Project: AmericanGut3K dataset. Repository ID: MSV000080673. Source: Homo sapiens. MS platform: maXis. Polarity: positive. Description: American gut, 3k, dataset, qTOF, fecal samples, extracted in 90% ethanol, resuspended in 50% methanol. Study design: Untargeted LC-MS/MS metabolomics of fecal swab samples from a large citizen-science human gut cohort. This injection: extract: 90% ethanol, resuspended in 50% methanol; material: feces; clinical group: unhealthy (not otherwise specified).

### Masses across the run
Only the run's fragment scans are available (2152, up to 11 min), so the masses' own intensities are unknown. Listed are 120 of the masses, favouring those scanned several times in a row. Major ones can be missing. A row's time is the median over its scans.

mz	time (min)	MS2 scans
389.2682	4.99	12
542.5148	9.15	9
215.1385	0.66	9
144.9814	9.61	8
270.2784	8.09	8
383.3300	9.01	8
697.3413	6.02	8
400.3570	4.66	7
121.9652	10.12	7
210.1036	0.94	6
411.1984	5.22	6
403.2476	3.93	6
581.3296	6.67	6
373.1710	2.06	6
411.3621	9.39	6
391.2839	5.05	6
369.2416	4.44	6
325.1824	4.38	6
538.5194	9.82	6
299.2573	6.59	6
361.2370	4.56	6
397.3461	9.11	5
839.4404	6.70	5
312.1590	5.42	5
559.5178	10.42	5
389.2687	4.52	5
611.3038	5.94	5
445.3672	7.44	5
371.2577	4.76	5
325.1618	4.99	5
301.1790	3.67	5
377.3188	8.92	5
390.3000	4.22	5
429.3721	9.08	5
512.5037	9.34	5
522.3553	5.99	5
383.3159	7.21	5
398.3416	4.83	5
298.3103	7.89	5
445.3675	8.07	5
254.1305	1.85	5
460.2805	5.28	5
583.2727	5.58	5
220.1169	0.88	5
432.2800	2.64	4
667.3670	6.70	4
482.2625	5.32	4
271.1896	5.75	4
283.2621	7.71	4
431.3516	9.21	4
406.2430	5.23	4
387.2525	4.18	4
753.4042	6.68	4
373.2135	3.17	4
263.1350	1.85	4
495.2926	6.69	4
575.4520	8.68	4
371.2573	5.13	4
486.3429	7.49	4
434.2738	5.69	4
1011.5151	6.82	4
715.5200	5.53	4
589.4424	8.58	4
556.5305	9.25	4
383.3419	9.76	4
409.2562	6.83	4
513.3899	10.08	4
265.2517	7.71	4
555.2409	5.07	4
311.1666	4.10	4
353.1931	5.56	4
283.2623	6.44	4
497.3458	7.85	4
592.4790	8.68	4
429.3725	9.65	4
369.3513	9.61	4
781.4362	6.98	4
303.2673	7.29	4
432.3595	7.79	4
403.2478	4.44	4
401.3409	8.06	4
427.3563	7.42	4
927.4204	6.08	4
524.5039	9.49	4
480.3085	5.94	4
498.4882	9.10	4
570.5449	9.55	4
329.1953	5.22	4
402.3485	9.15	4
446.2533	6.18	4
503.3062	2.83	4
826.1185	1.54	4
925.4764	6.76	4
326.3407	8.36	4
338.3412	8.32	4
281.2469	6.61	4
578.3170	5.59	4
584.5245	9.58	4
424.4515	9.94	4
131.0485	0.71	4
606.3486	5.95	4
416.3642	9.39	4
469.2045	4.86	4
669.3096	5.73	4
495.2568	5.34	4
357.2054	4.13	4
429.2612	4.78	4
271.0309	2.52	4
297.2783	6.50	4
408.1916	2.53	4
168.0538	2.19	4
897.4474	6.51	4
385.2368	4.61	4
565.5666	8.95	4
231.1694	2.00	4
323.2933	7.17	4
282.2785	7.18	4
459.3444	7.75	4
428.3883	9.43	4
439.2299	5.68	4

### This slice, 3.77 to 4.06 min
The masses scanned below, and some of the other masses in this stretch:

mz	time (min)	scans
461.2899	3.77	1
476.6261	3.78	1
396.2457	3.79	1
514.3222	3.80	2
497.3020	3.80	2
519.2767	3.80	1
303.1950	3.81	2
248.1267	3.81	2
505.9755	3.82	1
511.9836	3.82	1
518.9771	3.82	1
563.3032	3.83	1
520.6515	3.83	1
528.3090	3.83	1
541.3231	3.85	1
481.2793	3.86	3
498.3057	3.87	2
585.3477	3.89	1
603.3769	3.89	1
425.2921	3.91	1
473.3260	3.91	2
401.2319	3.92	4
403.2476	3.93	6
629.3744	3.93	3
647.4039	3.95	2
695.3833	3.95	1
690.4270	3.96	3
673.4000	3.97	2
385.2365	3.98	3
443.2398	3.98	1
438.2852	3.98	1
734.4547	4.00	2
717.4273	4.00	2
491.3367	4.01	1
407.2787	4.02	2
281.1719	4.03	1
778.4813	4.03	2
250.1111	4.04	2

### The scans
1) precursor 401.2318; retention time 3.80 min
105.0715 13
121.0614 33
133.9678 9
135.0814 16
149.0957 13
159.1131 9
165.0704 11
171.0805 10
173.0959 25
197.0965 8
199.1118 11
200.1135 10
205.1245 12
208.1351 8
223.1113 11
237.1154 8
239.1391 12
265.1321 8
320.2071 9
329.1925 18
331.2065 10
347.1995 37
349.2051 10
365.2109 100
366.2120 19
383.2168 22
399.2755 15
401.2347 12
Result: Likely formula C24H32O5 ([M+H]+, ion C24H33O5+). (p = 0.78).
Structure candidates for C24H32O5 [M+H]+, most likely first:
0.25 Marinobufagenin, CC12CCC(O)CC1(O)CCC1C2CCC2(C)C(c3ccc(=O)oc3)CC3OC312
0.09 12beta-hydroxyresibufogenin, CC12CCC(O)CC1CCC1C2CC(O)C2(C)C(c3ccc(=O)oc3)CC3OC312
0.04 3,7,12-Trioxo-5beta-chol-1-en-24-oic Acid, CC(CCC(=O)O)C1CCC2C3C(=O)CC4CC(=O)C=CC4(C)C3CC(=O)C12C
0.62 not listed
Peak assignments:
m/z 149.0957 C10H13O+
m/z 171.0805 C12H11O+
m/z 173.0959 C12H13O+
m/z 199.1118 C14H15O+
m/z 223.1113 C16H15O+
m/z 347.1995 C24H27O2+
m/z 365.2109 C24H29O3+
m/z 401.2347 C24H33O5+ (precursor)

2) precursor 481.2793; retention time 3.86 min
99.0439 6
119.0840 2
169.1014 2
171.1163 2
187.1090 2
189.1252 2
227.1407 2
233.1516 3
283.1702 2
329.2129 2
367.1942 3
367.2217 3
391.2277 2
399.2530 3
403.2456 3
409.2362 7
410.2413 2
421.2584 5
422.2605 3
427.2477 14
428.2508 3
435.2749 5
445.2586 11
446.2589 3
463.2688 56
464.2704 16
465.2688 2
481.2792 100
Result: Likely formula C26H40O8 ([M+H]+, ion C26H41O8+). (p = 0.80).
Peak assignments:
m/z 99.0439 C5H7O2+
m/z 119.0840 C9H11+
m/z 171.1163 C13H15+
m/z 233.1516 C15H21O2+
m/z 399.2530 C25H35O4+
m/z 403.2456 C24H35O5+
m/z 409.2362 C26H33O4+
m/z 421.2584 C24H37O6+
m/z 427.2477 C26H35O5+
m/z 445.2586 C26H37O6+
m/z 463.2688 C26H39O7+
m/z 481.2792 C26H41O8+ (precursor)

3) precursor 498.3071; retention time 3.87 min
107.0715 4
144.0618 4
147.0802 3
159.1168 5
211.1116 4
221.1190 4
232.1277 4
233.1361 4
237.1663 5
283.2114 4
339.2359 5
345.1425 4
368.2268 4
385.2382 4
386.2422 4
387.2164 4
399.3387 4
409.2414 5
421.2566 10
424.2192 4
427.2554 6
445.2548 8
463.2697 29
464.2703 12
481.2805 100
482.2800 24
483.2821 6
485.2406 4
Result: Comes out with scan 2, and the two masses fit one molecule, C26H40O8, as [M+H]+ there and [M+NH4]+ here. The ion is then C26H44NO8+.

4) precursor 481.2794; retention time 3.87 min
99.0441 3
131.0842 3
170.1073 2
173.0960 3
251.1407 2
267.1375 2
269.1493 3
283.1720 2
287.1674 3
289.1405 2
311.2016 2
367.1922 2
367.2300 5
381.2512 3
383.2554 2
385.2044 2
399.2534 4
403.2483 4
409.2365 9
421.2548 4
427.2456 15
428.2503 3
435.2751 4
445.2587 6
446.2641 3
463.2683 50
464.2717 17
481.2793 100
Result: Likely formula C26H40O8 ([M+H]+, ion C26H41O8+). (p = 0.79).
Peak assignments:
m/z 99.0441 C5H7O2+
m/z 131.0842 C10H11+
m/z 173.0960 C12H13O+
m/z 251.1407 C18H19O+
m/z 367.2300 C17H35O8+
m/z 399.2534 C25H35O4+
m/z 403.2483 C24H35O5+
m/z 409.2365 C26H33O4+
m/z 421.2548 C24H37O6+
m/z 427.2456 C26H35O5+
m/z 445.2587 C26H37O6+
m/z 463.2683 C26H39O7+
m/z 481.2793 C26H41O8+ (precursor)

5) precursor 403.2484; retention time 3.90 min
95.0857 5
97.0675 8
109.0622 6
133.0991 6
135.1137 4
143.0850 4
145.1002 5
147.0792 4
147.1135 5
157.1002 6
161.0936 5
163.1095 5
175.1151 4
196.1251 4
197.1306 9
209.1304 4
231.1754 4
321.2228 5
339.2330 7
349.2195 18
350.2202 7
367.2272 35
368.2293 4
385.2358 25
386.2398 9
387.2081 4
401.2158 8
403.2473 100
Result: Composition C24H35O5+; not identified further. A better scan would help confirm this.

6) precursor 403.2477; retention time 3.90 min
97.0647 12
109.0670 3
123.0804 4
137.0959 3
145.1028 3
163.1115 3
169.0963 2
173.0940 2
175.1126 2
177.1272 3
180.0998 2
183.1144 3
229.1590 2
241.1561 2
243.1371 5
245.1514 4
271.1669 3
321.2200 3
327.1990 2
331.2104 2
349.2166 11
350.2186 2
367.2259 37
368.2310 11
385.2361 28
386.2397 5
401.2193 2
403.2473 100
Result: Composition C24H35O5+; not identified further. (p = 1.00). Class: Steroids and steroid derivatives.
Peak assignments:
m/z 97.0647 C6H9O+
m/z 123.0804 C8H11O+
m/z 137.0959 C9H13O+
m/z 163.1115 C11H15O+
m/z 173.0940 C12H13O+
m/z 177.1272 C12H17O+
m/z 229.1590 C16H21O+
m/z 241.1561 C17H21O+
m/z 243.1371 C16H19O2+
m/z 245.1514 C16H21O2+
m/z 271.1669 C18H23O2+
m/z 321.2200 C23H29O+
m/z 349.2166 C24H29O2+
m/z 367.2259 C24H31O3+
m/z 385.2361 C24H33O4+
m/z 403.2473 C24H35O5+ (precursor)

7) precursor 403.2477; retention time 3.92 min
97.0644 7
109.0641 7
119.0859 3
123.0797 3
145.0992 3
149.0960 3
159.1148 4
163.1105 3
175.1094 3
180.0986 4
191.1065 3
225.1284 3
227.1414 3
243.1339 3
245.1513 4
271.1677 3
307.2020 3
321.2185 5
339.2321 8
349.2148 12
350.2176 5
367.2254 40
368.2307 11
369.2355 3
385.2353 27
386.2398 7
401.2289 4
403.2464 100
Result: Composition C24H35O5+; not identified further. (p = 1.00).
Peak assignments:
m/z 97.0644 C6H9O+
m/z 109.0641 C7H9O+
m/z 119.0859 C9H11+
m/z 123.0797 C8H11O+
m/z 149.0960 C10H13O+
m/z 163.1105 C11H15O+
m/z 191.1065 C12H15O2+
m/z 227.1414 C16H19O+
m/z 245.1513 C16H21O2+
m/z 271.1677 C18H23O2+
m/z 307.2020 C22H27O+
m/z 321.2185 C23H29O+
m/z 339.2321 C23H31O2+
m/z 349.2148 C24H29O2+
m/z 367.2254 C24H31O3+
m/z 385.2353 C24H33O4+
m/z 403.2464 C24H35O5+ (precursor)

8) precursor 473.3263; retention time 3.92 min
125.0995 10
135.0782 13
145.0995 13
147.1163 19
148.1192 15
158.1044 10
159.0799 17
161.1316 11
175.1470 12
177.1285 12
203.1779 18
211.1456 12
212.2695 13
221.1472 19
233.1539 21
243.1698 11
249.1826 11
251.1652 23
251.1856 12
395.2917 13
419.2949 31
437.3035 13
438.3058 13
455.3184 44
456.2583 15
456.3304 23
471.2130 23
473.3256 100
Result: Best ion formula, uncertain: C29H45O5+.

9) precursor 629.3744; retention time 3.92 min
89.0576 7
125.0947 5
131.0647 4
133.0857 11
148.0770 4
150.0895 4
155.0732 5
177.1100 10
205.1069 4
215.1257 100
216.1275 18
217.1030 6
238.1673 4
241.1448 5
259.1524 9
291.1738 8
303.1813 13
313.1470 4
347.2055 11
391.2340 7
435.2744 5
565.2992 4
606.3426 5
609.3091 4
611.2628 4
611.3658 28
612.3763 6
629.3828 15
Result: Likely formula C29H56O14 ([M+H]+, ion C29H57O14+). A better scan would help confirm this. (p = 0.73).
Structure candidates for C29H56O14 [M+H]+, most likely first:
0.27 C#CCOCCOCCOCCOCCOCCOCCOCCOCCOCCOCCOCCOCCOCCO
0.73 not listed
Peak assignments:
m/z 125.0947 C8H13O+
m/z 133.0857 C6H13O3+
m/z 177.1100 C8H17O4+
m/z 215.1257 C11H19O4+
m/z 259.1524 C13H23O5+
m/z 291.1738 C21H23O+
m/z 347.2055 C17H31O7+

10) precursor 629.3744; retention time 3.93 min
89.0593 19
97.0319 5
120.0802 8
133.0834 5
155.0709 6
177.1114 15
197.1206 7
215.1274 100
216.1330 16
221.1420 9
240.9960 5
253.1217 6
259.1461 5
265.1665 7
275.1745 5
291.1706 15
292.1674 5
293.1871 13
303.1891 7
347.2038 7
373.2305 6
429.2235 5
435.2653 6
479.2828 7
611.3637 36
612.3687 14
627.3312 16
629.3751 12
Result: Likely formula C29H56O14 ([M+H]+, ion C29H57O14+). A better scan would help confirm this. (p = 0.73).
Structure candidates for C29H56O14 [M+H]+, most likely first:
0.27 C#CCOCCOCCOCCOCCOCCOCCOCCOCCOCCOCCOCCOCCOCCO
0.73 not listed
Peak assignments:
m/z 89.0593 C4H9O2+
m/z 177.1114 C8H17O4+
m/z 215.1274 C11H19O4+
m/z 240.9960 C9H5O8+
m/z 253.1217 C17H17O2+
m/z 259.1461 C20H19+
m/z 293.1871 C21H25O+
m/z 347.2038 C17H31O7+
m/z 479.2828 C23H43O10+
m/z 611.3637 C29H55O13+
m/z 629.3751 C29H57O14+ (precursor)

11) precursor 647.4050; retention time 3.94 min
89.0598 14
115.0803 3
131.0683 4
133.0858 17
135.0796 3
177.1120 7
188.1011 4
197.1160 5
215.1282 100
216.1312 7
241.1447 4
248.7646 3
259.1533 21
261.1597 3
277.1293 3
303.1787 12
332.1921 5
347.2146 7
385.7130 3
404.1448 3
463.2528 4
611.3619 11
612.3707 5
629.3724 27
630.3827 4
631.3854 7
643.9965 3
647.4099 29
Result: Fragments with one fitting formula: 133.0858 C6H13O3+, 89.0598 C4H9O2+. Possible markers: 133.0858 (polyethylene glycol unit).

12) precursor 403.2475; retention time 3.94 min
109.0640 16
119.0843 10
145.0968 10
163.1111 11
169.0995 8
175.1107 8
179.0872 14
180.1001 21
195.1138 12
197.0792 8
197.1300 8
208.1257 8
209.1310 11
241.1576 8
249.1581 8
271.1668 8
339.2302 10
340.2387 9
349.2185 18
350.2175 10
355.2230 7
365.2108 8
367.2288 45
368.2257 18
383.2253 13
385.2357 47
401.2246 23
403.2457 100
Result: Composition C24H35O5+; not identified further.

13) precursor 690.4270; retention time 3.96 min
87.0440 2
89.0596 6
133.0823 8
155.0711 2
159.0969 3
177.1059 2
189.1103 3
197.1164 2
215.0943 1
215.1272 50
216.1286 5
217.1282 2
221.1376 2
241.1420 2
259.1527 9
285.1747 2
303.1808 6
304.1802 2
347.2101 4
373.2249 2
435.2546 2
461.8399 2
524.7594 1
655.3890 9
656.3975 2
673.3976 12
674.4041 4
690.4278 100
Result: Likely formula C31H60O15 ([M+NH4]+, ion C31H64NO15+). (p = 0.92).
Structure candidates for C31H60O15 [M+NH4]+, most likely first:
0.19 O=C(O)CCCCCCCC(=O)OCCOCCOCCOCCOCCOCCOCCOCCOCCOCCOCCO (in silico)
0.81 not listed
Peak assignments:
m/z 89.0596 C4H9O2+
m/z 189.1103 C9H17O4+
m/z 197.1164 C11H17O3+
m/z 215.1272 C11H19O4+
m/z 259.1527 C13H23O5+
m/z 303.1808 C18H25NO3+•
m/z 655.3890 C31H59O14+
m/z 673.3976 C31H61O15+
m/z 690.4278 C31H64NO15+ (precursor)

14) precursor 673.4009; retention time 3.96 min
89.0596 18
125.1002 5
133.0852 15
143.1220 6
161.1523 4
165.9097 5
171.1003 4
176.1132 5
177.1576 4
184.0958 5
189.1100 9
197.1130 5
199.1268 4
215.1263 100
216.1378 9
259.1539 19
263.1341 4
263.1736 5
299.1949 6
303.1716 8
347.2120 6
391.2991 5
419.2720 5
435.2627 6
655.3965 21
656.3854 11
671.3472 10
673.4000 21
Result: Comes out with scan 13, and together they fit one molecule, C31H60O15, as [M+NH4]+ there and [M+H]+ here. That would make the ion C31H61O15+.
Peak assignments:
m/z 89.0596 C4H9O2+
m/z 133.0852 C6H13O3+
m/z 161.1523 C9H21O2+
m/z 171.1003 C9H15O3+
m/z 189.1100 C9H17O4+
m/z 215.1263 C11H19O4+
m/z 259.1539 C13H23O5+
m/z 303.1716 C22H23O+
m/z 673.4000 C31H61O15+ (precursor)

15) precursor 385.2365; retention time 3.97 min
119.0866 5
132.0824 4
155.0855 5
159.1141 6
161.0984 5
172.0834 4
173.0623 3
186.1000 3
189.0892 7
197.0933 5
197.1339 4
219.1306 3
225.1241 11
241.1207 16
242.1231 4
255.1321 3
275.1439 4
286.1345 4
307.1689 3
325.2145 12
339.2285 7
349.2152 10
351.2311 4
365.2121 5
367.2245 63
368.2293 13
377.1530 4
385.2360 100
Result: Composition C24H33O4+; not identified further. (p = 0.99).
Structure candidates for C24H34O5 [M+H-H2O]+, most likely first:
0.08 CC(CCC(=O)O)C1CCC2C3C(=O)C=C4CC(=O)CCC4(C)C3CC(O)C12C (in silico)
0.03 CC(CCC(=O)O)C1CCC2C3CC(=O)C4CC(=O)CCC4(C)C3CC(=O)C12C
0.89 not listed
Peak assignments:
m/z 155.0855 C12H11+
m/z 189.0892 C12H13O2+
m/z 241.1207 C16H17O2+
m/z 307.1689 C21H23O2+
m/z 325.2145 C22H29O2+
m/z 339.2285 C23H31O2+
m/z 349.2152 C24H29O2+
m/z 367.2245 C24H31O3+
m/z 385.2360 C24H33O4+ (precursor)

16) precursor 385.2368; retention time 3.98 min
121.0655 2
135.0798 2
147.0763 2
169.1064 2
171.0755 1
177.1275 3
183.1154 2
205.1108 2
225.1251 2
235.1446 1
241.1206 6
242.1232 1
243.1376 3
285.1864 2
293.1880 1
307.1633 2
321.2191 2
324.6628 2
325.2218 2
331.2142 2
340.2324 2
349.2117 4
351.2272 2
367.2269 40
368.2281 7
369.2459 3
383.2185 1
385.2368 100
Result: Likely formula C24H32O4 ([M+H]+, ion C24H33O4+). (p = 0.90).
Peak assignments:
m/z 135.0798 C9H11O+
m/z 177.1275 C12H17O+
m/z 183.1154 C14H15+
m/z 225.1251 C16H17O+
m/z 241.1206 C16H17O2+
m/z 243.1376 C16H19O2+
m/z 321.2191 C23H29O+
m/z 367.2269 C24H31O3+
m/z 385.2368 C24H33O4+ (precursor)

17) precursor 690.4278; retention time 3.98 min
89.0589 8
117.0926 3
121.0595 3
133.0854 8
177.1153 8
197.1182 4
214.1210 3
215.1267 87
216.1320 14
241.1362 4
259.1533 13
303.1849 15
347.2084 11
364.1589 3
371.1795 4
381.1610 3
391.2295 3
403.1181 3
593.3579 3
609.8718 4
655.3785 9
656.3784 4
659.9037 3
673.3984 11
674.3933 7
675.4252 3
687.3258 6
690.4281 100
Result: Likely formula C31H60O15 ([M+NH4]+, ion C31H64NO15+). (p = 0.90).
Structure candidates for C31H60O15 [M+NH4]+, most likely first:
0.19 O=C(O)CCCCCCCC(=O)OCCOCCOCCOCCOCCOCCOCCOCCOCCOCCOCCO (in silico)
0.81 not listed
Peak assignments:
m/z 89.0589 C4H9O2+
m/z 133.0854 C6H13O3+
m/z 215.1267 C11H19O4+
m/z 259.1533 C13H23O5+
m/z 347.2084 C20H29NO4+•
m/z 656.3784 C30H58NO14+
m/z 673.3984 C31H61O15+
m/z 674.3933 C30H60NO15+
m/z 690.4281 C31H64NO15+ (precursor)

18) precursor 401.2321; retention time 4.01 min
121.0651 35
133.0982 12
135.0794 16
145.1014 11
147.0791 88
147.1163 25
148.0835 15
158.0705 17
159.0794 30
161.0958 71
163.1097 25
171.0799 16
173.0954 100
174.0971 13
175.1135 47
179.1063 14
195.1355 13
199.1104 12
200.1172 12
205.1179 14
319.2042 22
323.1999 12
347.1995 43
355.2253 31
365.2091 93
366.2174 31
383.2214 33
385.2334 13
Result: Composition C24H33O5+; not identified further. A better scan would help confirm this. (p = 0.95).
Peak assignments:
m/z 121.0651 C8H9O+
m/z 135.0794 C9H11O+
m/z 145.1014 C11H13+
m/z 147.0791 C10H11O+
m/z 147.1163 C11H15+
m/z 159.0794 C11H11O+
m/z 161.0958 C11H13O+
m/z 163.1097 C11H15O+
m/z 171.0799 C12H11O+
m/z 173.0954 C12H13O+
m/z 179.1063 C11H15O2+
m/z 199.1104 C14H15O+
m/z 200.1172 C14H16O+•
m/z 319.2042 C23H27O+
m/z 323.1999 C22H27O2+
m/z 347.1995 C24H27O2+
m/z 355.2253 C23H31O3+
m/z 365.2091 C24H29O3+
m/z 366.2174 C24H30O3+•
m/z 383.2214 C24H31O4+

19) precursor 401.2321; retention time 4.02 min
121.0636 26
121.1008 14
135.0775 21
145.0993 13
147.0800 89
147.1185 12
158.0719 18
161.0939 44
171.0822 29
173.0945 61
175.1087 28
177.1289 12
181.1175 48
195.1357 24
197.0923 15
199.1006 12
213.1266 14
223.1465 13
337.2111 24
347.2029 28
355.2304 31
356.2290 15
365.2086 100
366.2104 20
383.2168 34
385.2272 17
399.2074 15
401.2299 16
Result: Composition C24H33O5+; not identified further. A better scan would help confirm this.

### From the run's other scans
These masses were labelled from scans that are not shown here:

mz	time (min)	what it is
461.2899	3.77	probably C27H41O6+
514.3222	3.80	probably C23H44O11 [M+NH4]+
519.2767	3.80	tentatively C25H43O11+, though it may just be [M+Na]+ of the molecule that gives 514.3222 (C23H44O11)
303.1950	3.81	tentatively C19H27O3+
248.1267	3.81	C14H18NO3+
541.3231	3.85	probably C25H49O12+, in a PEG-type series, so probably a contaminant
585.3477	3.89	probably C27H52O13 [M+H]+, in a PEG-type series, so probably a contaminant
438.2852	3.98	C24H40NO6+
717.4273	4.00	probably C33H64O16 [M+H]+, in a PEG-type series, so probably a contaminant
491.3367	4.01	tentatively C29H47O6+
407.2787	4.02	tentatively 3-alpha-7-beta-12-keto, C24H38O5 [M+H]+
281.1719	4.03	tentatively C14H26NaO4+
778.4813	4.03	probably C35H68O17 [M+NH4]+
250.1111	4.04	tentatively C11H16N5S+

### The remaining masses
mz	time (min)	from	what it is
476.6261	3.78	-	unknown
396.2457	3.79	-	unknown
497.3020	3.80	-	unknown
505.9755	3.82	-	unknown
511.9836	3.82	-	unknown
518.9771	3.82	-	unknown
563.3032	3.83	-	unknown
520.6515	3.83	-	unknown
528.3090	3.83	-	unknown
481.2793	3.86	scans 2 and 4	probably C26H40O8 [M+H]+
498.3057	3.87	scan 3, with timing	probably [M+NH4]+ of the molecule that gives 481.2793 (C26H40O8)
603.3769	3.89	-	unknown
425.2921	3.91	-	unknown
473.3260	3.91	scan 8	tentatively C29H45O5+
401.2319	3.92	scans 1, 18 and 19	probably C24H32O5 [M+H]+
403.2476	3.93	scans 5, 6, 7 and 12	probably C24H35O5+
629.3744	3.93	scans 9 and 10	probably C29H56O14 [M+H]+, in a PEG-type series, so probably a contaminant
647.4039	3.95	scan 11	unknown
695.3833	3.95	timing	probably [M+Na]+ of the molecule that gives 690.4270 (C31H60O15)
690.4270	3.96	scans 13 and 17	probably C31H60O15 [M+NH4]+
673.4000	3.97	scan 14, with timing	probably [M+H]+ of the molecule that gives 690.4270 (C31H60O15)
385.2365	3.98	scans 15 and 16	probably C24H32O4 [M+H]+
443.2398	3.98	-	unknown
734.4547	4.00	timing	probably [M+NH4]+ of the molecule that gives 717.4273 (C33H64O16), in a PEG-type series, so probably a contaminant

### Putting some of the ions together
- At 3.86 min, 2 masses probably come from one molecule, C26H40O8: 481.2793 [M+H]+ and 498.3057 [M+NH4]+.
- At 3.96 min, 3 masses probably come from one molecule, C31H60O15: 690.4270 [M+NH4]+, 673.4000 [M+H]+ and 695.3833 [M+Na]+.
- At 4.00 min, 2 masses probably come from one molecule, C33H64O16, in a PEG-type series, so probably a contaminant: 717.4273 [M+H]+ and 734.4547 [M+NH4]+.